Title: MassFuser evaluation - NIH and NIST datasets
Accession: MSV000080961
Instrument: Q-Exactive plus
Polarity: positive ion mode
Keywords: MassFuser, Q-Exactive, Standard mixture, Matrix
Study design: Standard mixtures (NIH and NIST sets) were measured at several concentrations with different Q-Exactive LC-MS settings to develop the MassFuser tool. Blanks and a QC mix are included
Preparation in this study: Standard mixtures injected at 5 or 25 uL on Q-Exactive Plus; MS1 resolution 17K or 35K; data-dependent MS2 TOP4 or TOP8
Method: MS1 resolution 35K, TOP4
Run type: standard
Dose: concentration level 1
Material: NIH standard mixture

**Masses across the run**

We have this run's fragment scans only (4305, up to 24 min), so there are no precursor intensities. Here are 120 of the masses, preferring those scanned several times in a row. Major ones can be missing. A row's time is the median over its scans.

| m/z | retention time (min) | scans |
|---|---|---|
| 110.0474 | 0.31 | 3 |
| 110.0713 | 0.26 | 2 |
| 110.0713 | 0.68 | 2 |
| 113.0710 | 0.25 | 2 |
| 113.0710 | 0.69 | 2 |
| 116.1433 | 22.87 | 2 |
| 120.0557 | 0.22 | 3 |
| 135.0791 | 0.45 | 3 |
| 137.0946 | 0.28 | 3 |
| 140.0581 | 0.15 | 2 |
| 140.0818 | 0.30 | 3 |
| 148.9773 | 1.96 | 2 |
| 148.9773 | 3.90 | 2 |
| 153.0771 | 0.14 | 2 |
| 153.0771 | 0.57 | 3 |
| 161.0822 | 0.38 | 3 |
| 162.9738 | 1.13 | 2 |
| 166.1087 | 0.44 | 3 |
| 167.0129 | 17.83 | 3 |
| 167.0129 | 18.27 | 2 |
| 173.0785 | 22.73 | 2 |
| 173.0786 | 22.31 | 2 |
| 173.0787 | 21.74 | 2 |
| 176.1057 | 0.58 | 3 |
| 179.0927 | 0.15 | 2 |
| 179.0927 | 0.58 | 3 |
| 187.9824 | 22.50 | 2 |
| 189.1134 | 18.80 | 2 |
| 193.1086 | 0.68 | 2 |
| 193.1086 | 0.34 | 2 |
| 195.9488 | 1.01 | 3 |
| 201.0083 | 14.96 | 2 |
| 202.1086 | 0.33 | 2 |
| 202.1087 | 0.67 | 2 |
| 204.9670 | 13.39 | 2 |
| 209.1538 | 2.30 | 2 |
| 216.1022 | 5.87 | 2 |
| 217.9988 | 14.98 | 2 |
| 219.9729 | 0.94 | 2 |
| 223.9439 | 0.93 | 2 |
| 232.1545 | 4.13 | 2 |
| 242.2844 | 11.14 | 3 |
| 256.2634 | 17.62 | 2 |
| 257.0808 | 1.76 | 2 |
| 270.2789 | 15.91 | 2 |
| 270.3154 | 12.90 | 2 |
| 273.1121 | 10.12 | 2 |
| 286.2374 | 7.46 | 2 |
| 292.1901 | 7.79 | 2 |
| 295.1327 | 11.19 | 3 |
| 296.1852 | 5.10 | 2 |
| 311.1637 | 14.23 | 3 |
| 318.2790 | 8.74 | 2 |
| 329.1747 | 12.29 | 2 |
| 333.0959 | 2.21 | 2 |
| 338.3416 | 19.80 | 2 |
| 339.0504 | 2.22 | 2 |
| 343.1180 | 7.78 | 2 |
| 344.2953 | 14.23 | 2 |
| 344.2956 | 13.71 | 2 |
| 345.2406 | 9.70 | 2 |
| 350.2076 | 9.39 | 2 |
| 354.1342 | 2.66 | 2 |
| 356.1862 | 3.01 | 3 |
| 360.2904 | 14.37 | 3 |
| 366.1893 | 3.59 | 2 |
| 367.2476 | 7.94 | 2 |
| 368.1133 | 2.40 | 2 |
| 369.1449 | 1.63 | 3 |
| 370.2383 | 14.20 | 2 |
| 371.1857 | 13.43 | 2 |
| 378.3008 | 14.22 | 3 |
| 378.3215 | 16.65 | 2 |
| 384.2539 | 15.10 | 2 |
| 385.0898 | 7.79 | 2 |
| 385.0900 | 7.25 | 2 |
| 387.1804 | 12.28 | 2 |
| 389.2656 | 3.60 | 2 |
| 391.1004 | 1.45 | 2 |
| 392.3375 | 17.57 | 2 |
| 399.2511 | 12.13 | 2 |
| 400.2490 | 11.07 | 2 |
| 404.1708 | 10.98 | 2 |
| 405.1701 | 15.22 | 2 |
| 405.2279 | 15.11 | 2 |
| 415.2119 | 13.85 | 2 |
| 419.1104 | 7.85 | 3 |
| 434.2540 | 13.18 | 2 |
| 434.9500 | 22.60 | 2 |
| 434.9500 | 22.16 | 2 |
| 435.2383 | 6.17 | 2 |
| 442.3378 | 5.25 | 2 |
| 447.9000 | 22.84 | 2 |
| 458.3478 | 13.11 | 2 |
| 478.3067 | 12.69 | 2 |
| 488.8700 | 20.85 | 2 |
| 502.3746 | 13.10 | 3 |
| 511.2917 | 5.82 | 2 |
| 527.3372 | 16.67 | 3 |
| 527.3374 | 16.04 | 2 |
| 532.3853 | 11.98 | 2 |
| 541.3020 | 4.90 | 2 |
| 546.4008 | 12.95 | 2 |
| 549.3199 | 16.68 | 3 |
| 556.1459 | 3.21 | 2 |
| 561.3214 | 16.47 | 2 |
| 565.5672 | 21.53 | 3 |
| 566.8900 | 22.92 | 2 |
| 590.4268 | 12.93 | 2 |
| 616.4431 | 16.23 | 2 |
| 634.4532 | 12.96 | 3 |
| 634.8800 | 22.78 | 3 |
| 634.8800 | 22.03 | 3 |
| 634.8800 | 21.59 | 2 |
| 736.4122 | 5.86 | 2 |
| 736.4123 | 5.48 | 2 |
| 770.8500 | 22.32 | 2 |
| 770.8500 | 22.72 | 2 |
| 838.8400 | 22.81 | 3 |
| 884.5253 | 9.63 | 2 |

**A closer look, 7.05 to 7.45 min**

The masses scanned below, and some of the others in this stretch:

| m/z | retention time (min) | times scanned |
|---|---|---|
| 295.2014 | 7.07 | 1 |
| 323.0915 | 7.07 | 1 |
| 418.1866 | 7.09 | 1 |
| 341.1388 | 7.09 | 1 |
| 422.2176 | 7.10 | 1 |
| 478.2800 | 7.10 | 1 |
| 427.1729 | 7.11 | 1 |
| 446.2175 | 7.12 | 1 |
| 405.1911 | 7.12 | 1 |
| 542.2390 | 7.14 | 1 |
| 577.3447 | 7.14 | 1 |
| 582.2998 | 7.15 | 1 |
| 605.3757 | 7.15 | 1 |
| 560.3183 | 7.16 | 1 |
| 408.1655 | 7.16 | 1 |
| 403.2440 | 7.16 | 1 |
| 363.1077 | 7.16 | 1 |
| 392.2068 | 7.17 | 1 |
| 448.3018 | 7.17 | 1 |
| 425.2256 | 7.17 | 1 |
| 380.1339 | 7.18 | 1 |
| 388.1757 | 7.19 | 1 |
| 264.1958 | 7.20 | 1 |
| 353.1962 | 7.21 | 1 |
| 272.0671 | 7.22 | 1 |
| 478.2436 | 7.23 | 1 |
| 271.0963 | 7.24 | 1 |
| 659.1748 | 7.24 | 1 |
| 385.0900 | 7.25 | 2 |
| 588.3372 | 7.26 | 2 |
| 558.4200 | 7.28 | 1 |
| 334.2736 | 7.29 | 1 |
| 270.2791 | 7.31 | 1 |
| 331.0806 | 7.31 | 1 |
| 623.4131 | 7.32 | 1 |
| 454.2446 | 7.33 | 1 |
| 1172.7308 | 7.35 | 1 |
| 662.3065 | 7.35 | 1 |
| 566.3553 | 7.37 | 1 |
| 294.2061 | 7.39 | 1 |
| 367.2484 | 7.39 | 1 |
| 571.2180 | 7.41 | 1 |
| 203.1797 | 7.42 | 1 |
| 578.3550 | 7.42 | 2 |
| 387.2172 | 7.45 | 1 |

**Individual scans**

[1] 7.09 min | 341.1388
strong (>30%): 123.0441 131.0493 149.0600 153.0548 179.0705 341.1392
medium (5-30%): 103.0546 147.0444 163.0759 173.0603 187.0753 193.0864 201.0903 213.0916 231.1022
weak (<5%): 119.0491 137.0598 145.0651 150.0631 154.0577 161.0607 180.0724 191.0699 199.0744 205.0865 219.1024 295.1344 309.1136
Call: The ion is C20H21O5+. Estimated probability 0.98.
Assigned peaks:
103.0546 C8H7+
123.0441 C7H7O2+
131.0493 C9H7O+
145.0651 C10H9O+
147.0444 C9H7O2+
149.0600 C9H9O2+
153.0548 C8H9O3+
163.0759 C10H11O2+
173.0603 C11H9O2+
179.0705 C10H11O3+
187.0753 C12H11O2+
193.0864 C11H13O3+
201.0903 C13H13O2+
205.0865 C12H13O3+
213.0916 C14H13O2+
219.1024 C13H15O3+
231.1022 C14H15O3+
341.1392 precursor

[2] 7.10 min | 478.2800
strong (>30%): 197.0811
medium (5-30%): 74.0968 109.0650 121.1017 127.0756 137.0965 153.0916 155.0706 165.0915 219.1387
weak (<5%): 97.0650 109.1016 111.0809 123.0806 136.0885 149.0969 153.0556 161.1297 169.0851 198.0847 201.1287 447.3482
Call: The ion is C26H40NO7+. Estimated probability 0.97.
Assigned peaks:
109.0650 C7H9O+
121.1017 C9H13+
127.0756 C7H11O2+
137.0965 C9H13O+
153.0916 C9H13O2+
155.0706 C8H11O3+
165.0915 C10H13O2+
197.0811 C10H13O4+
219.1387 C14H19O2+

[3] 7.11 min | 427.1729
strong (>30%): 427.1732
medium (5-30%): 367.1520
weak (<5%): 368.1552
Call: C22H28NaO7+; most likely C22H28O7 as [M+Na]+. No structure assigned. Estimated probability 0.99.
Assigned peaks:
367.1520 C20H24NaO5+ (C2H4O2 lost)
427.1732 precursor

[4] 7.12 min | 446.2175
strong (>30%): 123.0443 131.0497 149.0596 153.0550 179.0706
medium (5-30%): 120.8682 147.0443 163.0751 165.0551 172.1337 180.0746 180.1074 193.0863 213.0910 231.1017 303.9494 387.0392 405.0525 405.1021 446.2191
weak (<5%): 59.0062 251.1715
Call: The ion is C24H32NO7+. Another ion of the same compound would help confirm this. Estimated probability 0.94.
Assigned peaks:
123.0443 C7H7O2+
131.0497 C9H7O+
147.0443 C9H7O2+
149.0596 C9H9O2+
153.0550 C8H9O3+
163.0751 C10H11O2+
165.0551 C9H9O3+
172.1337 C9H18NO2+
179.0706 C10H11O3+
193.0863 C11H13O3+
213.0910 C14H13O2+
231.1017 C14H15O3+
446.2191 precursor

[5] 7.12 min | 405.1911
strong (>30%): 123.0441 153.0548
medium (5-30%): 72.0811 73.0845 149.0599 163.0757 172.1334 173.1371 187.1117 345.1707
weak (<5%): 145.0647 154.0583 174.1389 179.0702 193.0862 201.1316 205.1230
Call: Appears at about the same time as scan 3, and together they fit one molecule, C22H28O7, as [M+Na]+ there and [M+H]+ here. [M+H]+ of C22H28O7; a weak lead is COc1cc(CCC(CCCCc2ccc(O)c(O)c2)OC(C)=O)cc(O)c1O or something close to it. Estimated probability 0.60. Class: Diarylheptanoids.
Assigned peaks:
123.0441 C7H7O2+
149.0599 C9H9O2+
153.0548 C8H9O3+
163.0757 C10H11O2+
179.0702 C10H11O3+
187.1117 C13H15O+
205.1230 C13H17O2+
345.1707 C20H25O5+ (C2H4O2 lost)
Candidates for C22H28O7 [M+H]+, with the chance of each:
COc1cc(CCC(CCCCc2ccc(O)c(O)c2)OC(C)=O)cc(O)c1O: 45%
none of these: 55%

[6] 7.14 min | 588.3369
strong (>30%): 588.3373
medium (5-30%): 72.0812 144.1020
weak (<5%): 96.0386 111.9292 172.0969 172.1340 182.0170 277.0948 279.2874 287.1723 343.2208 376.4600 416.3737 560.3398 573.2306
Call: [M+Na]+ of C28H47N5O7; a weak lead is CCC1OC(=O)CCNC(=O)C(C)N(C)C(=O)C(C(C)C)N(C)C(=O)C(C(C)CC)NC(=O)C2CCCN2C1=O or something close to it. Estimated probability 0.51. Class: Peptidomimetics. Another ion of the same compound would help confirm this.
Assigned peaks:
72.0812 C4H10N+
144.1020 C7H14NO2+
172.0969 C8H14NO3+
172.1340 C9H18NO2+
182.0170 C4H5N3NaO4+
343.2208 C15H32N2NaO5+
588.3373 precursor

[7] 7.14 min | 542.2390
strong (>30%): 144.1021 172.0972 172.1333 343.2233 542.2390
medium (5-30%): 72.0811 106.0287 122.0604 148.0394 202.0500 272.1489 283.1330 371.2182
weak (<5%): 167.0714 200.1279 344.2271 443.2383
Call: Small ions: 172.1333 C9H18NO2+, 172.0972 C8H14NO3+, 144.1021 C7H14NO2+, 122.0604 C7H8NO+, 72.0811 C4H10N+.

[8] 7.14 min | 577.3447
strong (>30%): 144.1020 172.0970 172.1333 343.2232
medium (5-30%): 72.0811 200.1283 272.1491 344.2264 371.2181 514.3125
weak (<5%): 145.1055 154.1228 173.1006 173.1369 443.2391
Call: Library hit: CC(O)C(=O)NC(C(=O)OC(C(=O)NC(C(=O)OC(C)C(=O)NC(C(=O)O)C(C)C)C(C)C)C(C)C)C(C)C; C26H45N3O10; [M+NH4]+. Compound class: Organic acids and derivatives > Peptidomimetics.
Assigned peaks:
72.0811 C4H10N+ valine immonium
144.1020 C7H14NO2+ from *C(NC(=O)C(C)O)C(C)C
154.1228 C9H16NO+
172.0970 C8H14NO3+
172.1333 C9H18NO2+
200.1283 C10H18NO3+
272.1491 C13H22NO5+
343.2232 C17H31N2O5+ from *C(NC(=O)C(OC(=O)C(NC(=O)C(C)O)C(C)C)C(C)C)C(C)C
371.2181 C18H31N2O6+
443.2391 C21H35N2O8+
514.3125 C25H44N3O8+ (CH5NO2 lost)

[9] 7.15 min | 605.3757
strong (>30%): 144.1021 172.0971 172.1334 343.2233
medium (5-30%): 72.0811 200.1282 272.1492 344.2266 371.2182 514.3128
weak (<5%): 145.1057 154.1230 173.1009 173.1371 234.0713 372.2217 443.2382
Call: C28H53N4O10+; most likely C28H49N3O10 as [M+NH4]+. No structure assigned. Estimated probability 0.95. Class: Peptidomimetics.
Assigned peaks:
72.0811 C4H10N+
144.1021 C7H14NO2+
172.0971 C8H14NO3+
172.1334 C9H18NO2+
200.1282 C10H18NO3+
272.1492 C13H22NO5+
343.2233 C17H31N2O5+
371.2182 C18H31N2O6+
514.3128 C25H44N3O8+ (C3H9NO2 lost)
Candidates for C28H49N3O10 [M+NH4]+, with the chance of each:
CCOC(=O)C(NC(=O)C(C)OC(=O)C(NC(=O)C(OC(=O)C(NC(=O)C(C)O)C(C)C)C(C)C)C(C)C)C(C)C (in silico): 18%
CC(O)C(=O)NC(C(=O)OC(C(=O)NC(C(=O)OC(C(=O)NC(C(=O)O)C(C)C)C(C)C)C(C)C)C(C)C)C(C)C (in silico): 3%
none of these: 79%

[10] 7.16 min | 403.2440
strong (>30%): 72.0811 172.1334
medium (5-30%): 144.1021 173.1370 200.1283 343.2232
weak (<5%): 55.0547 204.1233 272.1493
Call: C19H35N2O7+; most likely C19H34N2O7 as [M+H]+. No structure assigned. Estimated probability 0.95. Class: Peptidomimetics.
Assigned peaks:
72.0811 C4H10N+
144.1021 C7H14NO2+
172.1334 C9H18NO2+
200.1283 C10H18NO3+
343.2232 C17H31N2O5+ (C2H4O2 lost)

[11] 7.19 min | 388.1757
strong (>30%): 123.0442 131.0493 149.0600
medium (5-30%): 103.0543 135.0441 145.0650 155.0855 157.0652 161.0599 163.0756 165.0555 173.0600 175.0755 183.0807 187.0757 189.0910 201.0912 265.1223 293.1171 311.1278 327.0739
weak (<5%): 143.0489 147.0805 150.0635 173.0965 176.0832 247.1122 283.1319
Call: C21H26NO6+; most likely C21H22O6 as [M+NH4]+. No structure assigned. Estimated probability 0.96.
Assigned peaks:
103.0543 C8H7+
123.0442 C7H7O2+
131.0493 C9H7O+
135.0441 C8H7O2+
145.0650 C10H9O+
149.0600 C9H9O2+
155.0855 C12H11+
157.0652 C11H9O+
161.0599 C10H9O2+
163.0756 C10H11O2+
165.0555 C9H9O3+
173.0600 C11H9O2+
175.0755 C11H11O2+
183.0807 C13H11O+
187.0757 C12H11O2+
189.0910 C12H13O2+
201.0912 C13H13O2+
247.1122 C18H15O+
265.1223 C18H17O2+
293.1171 C19H17O3+
311.1278 C19H19O4+ (C2H7NO2 lost)

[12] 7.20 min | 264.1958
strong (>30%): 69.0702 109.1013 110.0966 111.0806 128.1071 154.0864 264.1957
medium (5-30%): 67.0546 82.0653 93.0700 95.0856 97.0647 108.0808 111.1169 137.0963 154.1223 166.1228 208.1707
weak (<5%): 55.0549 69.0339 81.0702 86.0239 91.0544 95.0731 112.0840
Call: The ion is C16H26NO2+. Estimated probability 0.99.
Assigned peaks:
67.0546 C5H7+
69.0339 C4H5O+
69.0702 C5H9+
81.0702 C6H9+
82.0653 C5H8N+
86.0239 C3H4NO2+
93.0700 C7H9+
95.0856 C7H11+
97.0647 C6H9O+
108.0808 C7H10N+
109.1013 C8H13+
110.0966 C7H12N+
111.0806 C7H11O+
111.1169 C8H15+
128.1071 C7H14NO+
137.0963 C9H13O+
154.0864 C8H12NO2+
154.1223 C9H16NO+
166.1228 C10H16NO+ (C6H10O lost)
208.1707 C13H22NO+ (C3H4O lost)
264.1957 precursor

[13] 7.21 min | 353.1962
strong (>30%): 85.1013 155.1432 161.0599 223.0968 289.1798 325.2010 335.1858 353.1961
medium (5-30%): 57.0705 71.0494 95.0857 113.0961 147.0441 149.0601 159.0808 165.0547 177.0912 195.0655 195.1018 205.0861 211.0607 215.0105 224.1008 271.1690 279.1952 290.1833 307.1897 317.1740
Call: The ion is C19H29O6+. Estimated probability 0.98.
Assigned peaks:
57.0705 C4H9+
71.0494 C4H7O+
85.1013 C6H13+
95.0857 C7H11+
113.0961 C7H13O+
147.0441 C9H7O2+
149.0601 C9H9O2+
155.1432 C10H19O+
159.0808 C11H11O+
161.0599 C10H9O2+
165.0547 C9H9O3+
177.0912 C11H13O2+
195.0655 C10H11O4+
195.1018 C11H15O3+
205.0861 C12H13O3+
211.0607 C10H11O5+
223.0968 C12H15O4+
271.1690 C18H23O2+
279.1952 C17H27O3+ (C2H2O3 lost)
289.1798 C18H25O3+ (CH2O2 + H2O lost)
307.1897 C18H27O4+ (CH2O2 lost)
317.1740 C19H25O4+ (2 H2O lost)
325.2010 C18H29O5+ (CO lost)
335.1858 C19H27O5+ (H2O lost)
353.1961 precursor

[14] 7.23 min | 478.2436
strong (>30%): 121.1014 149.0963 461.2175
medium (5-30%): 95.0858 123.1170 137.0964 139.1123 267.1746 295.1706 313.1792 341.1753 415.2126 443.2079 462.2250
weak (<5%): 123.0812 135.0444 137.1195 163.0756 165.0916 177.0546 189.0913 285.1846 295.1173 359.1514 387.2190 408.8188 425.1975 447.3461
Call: C25H36NO8+; most likely C25H32O8 as [M+NH4]+. No structure assigned. Estimated probability 0.99.
Assigned peaks:
95.0858 C7H11+
121.1014 C9H13+
123.1170 C9H15+
137.0964 C9H13O+
139.1123 C9H15O+
149.0963 C10H13O+
267.1746 C19H23O+
295.1706 C20H23O2+
313.1792 C20H25O3+
341.1753 C21H25O4+
415.2126 C24H31O6+ (CH5NO2 lost)
443.2079 C25H31O7+ (H2O + NH3 lost)
461.2175 C25H33O8+ (NH3 lost)
462.2250 C25H34O8+•

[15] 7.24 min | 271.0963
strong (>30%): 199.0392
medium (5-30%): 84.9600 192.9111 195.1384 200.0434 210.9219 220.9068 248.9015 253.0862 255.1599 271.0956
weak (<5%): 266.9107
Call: C16H15O4+; most likely C16H14O4 as [M+H]+. No structure assigned. Estimated probability 0.93. Class: Coumarins and derivatives.
Assigned peaks:
199.0392 C12H7O3+ (C4H8O lost)
253.0862 C16H13O3+ (H2O lost)
271.0956 precursor

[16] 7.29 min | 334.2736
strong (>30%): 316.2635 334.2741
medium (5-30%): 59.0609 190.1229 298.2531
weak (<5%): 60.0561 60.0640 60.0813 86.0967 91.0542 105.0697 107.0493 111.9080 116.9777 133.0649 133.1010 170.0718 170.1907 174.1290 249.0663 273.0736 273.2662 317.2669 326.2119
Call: The ion is C21H36NO2+. Estimated probability 0.95.
Assigned peaks:
60.0813 C3H10N+
86.0967 C5H12N+
91.0542 C7H7+
107.0493 C7H7O+
170.1907 C11H24N+
190.1229 C12H16NO+
298.2531 C21H32N+ (2 H2O lost)
316.2635 C21H34NO+ (H2O lost)
334.2741 precursor

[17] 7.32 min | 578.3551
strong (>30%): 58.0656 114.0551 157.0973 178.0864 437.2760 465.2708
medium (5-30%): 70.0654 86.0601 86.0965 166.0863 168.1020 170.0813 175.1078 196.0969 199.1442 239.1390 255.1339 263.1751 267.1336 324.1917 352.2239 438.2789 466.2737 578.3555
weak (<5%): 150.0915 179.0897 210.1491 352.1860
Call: C29H47N5O7, seen as [M+H]+. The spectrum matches destruxin A, CN1C(=O)C(C(C)CC)NC(=O)C2CCCN2C(=O)C(CC=C)OC(=O)CCNC(=O)C(C)N(C)C(=O)C1C(C)C (MSI level 2). Isomers are not excluded. (Organic acids and derivatives > Peptidomimetics).
Assigned peaks:
58.0656 C3H8N+
70.0654 C4H8N+
86.0601 C4H8NO+
86.0965 C5H12N+
114.0551 C5H8NO2+
150.0915 C9H12NO+
157.0973 C7H13N2O2+
166.0863 C9H12NO2+
168.1020 C9H14NO2+
170.0813 C8H12NO3+
175.1078 C7H15N2O3+
178.0864 C10H12NO2+
196.0969 C10H14NO3+
199.1442 C10H19N2O2+
210.1491 C12H20NO2+
239.1390 C12H19N2O3+
255.1339 C12H19N2O4+
263.1751 C15H23N2O2+
267.1336 C13H19N2O4+
324.1917 C16H26N3O4+
352.1860 C17H26N3O5+
352.2239 C18H30N3O4+
437.2760 C22H37N4O5+
465.2708 C23H37N4O6+
578.3555 precursor

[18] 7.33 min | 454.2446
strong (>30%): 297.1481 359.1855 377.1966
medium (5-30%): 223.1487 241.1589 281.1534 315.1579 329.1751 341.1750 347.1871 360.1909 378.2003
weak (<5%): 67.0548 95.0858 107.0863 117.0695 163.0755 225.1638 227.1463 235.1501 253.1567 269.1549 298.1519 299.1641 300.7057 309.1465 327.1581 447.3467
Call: C23H36NO8+; most likely C23H32O8 as [M+NH4]+. No structure assigned. Estimated probability 0.91.
Assigned peaks:
95.0858 C7H11+
223.1487 C17H19+
241.1589 C17H21O+
329.1751 C20H25O4+
341.1750 C21H25O4+
359.1855 C21H27O5+
377.1966 C21H29O6+ (C2H7NO2 lost)

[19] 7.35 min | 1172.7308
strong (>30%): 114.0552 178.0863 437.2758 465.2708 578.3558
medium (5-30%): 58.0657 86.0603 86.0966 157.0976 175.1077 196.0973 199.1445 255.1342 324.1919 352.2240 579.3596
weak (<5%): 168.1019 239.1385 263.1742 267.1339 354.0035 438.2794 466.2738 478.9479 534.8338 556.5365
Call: Elutes with scan 17, and the two masses fit one molecule, C29H47N5O7, as [M+H]+ there and [2M+NH4]+ here. So this ion is probably C58H98N11O14+.
Assigned peaks:
58.0657 C3H8N+
86.0603 C4H8NO+
86.0966 C5H12N+
114.0552 C5H8NO2+
157.0976 C7H13N2O2+
175.1077 C7H15N2O3+
178.0863 C10H12NO2+
196.0973 C10H14NO3+
199.1445 C10H19N2O2+
255.1342 C12H19N2O4+
324.1919 C16H26N3O4+

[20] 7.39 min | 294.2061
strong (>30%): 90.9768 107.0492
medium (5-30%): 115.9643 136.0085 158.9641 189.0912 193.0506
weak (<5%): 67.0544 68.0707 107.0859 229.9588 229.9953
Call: Tentative composition C17H28NO3+. Some main peaks are unassigned, so the spectrum may be mixed.

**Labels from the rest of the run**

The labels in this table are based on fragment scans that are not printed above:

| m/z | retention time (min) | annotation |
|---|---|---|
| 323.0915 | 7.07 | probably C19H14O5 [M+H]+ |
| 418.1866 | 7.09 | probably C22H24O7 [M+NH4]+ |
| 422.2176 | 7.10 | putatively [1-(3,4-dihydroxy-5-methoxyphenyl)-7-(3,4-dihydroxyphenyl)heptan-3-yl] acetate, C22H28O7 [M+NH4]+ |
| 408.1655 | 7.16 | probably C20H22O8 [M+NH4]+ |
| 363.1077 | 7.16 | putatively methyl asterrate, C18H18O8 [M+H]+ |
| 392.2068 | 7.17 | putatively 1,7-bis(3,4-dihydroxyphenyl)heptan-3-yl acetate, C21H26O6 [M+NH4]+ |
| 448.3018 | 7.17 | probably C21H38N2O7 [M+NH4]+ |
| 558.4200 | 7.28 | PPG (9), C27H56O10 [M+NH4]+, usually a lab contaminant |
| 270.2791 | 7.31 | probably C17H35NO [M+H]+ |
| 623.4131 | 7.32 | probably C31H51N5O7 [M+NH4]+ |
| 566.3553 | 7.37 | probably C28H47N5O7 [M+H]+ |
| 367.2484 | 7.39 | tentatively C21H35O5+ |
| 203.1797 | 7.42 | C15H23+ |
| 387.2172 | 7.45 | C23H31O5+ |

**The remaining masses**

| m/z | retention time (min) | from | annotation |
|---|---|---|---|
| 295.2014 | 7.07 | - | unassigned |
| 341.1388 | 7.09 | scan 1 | C20H21O5+ |
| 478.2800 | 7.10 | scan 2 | C26H40NO7+ |
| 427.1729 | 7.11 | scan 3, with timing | probably [M+Na]+ of the molecule that gives 422.2176 (C22H28O7) |
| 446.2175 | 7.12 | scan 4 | probably C24H32NO7+ |
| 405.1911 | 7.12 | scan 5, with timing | tentatively COc1cc(CCC(CCCCc2ccc(O)c(O)c2)OC(C)=O)cc(O)c1O or an isomer, C22H28O7 [M+H]+, though it may just be [M+H]+ of the molecule that gives 422.2176 (C22H28O7) |
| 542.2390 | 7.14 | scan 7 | unassigned |
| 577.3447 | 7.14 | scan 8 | putatively CC(O)C(=O)NC(C(=O)OC(C(=O)NC(C(=O)OC(C)C(=O)NC(C(=O)O)C(C)C)C(C)C)C(C)C)C(C)C, C26H45N3O10 [M+NH4]+ |
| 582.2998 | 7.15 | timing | probably [M+Na]+ of the molecule that gives 577.3447 (C26H45N3O10) |
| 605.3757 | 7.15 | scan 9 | probably C28H49N3O10 [M+NH4]+ |
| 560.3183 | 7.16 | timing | probably [M+H]+ of the molecule that gives 577.3447 (C26H45N3O10) |
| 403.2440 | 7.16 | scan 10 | probably C19H34N2O7 [M+H]+ |
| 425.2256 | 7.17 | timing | probably [M+Na]+ of the molecule that gives 403.2440 (C19H34N2O7) |
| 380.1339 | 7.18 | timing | probably [M+NH4]+ of the molecule that gives 363.1077 (putatively methyl asterrate) |
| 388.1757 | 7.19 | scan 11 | probably C21H22O6 [M+NH4]+ |
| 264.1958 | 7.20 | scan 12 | C16H26NO2+ |
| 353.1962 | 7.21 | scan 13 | C19H29O6+ |
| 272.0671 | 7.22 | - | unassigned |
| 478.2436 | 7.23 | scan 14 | probably C25H32O8 [M+NH4]+ |
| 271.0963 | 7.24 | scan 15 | probably C16H14O4 [M+H]+ |
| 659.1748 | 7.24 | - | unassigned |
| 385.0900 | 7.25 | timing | probably [M+Na]+ of the molecule that gives 363.1077 (putatively methyl asterrate) |
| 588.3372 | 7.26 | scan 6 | tentatively CCC1OC(=O)CCNC(=O)C(C)N(C)C(=O)C(C(C)C)N(C)C(=O)C(C(C)CC)NC(=O)C2CCCN2C1=O or an isomer, C28H47N5O7 [M+Na]+ |
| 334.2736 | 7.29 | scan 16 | C21H36NO2+ |
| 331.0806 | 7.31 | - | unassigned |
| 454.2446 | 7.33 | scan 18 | probably C23H32O8 [M+NH4]+ |
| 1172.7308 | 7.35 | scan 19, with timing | probably [2M+NH4]+ of the molecule that gives 578.3550 (putatively destruxin A or an isomer) |
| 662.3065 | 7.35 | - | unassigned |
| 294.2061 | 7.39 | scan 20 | tentatively C17H28NO3+ (the spectrum may be mixed) |
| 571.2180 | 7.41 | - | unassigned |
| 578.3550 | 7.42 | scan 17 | putatively destruxin A or an isomer, C29H47N5O7 [M+H]+ |

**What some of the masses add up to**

- At 7.10 min, 2 masses probably come from one molecule, putatively [1-(3,4-dihydroxy-5-methoxyphenyl)-7-(3,4-dihydroxyphenyl)heptan-3-yl] acetate (C22H28O7): 422.2176 [M+NH4]+ and 427.1729 [M+Na]+.
- At 7.14 min, 3 masses probably come from one molecule, putatively CC(O)C(=O)NC(C(=O)OC(C(=O)NC(C(=O)OC(C)C(=O)NC(C(=O)O)C(C)C)C(C)C)C(C)C)C(C)C (C26H45N3O10): 577.3447 [M+NH4]+, 560.3183 [M+H]+ and 582.2998 [M+Na]+.
- At 7.16 min, 2 masses probably come from one molecule, C19H34N2O7: 403.2440 [M+H]+ and 425.2256 [M+Na]+.
- At 7.16 min, 3 masses probably come from one molecule, putatively methyl asterrate (C18H18O8): 363.1077 [M+H]+, 385.0900 [M+Na]+ and 380.1339 [M+NH4]+.
- At 7.42 min, 2 masses probably come from one molecule, putatively destruxin A or an isomer (C29H47N5O7): 578.3550 [M+H]+ and 1172.7308 [2M+NH4]+.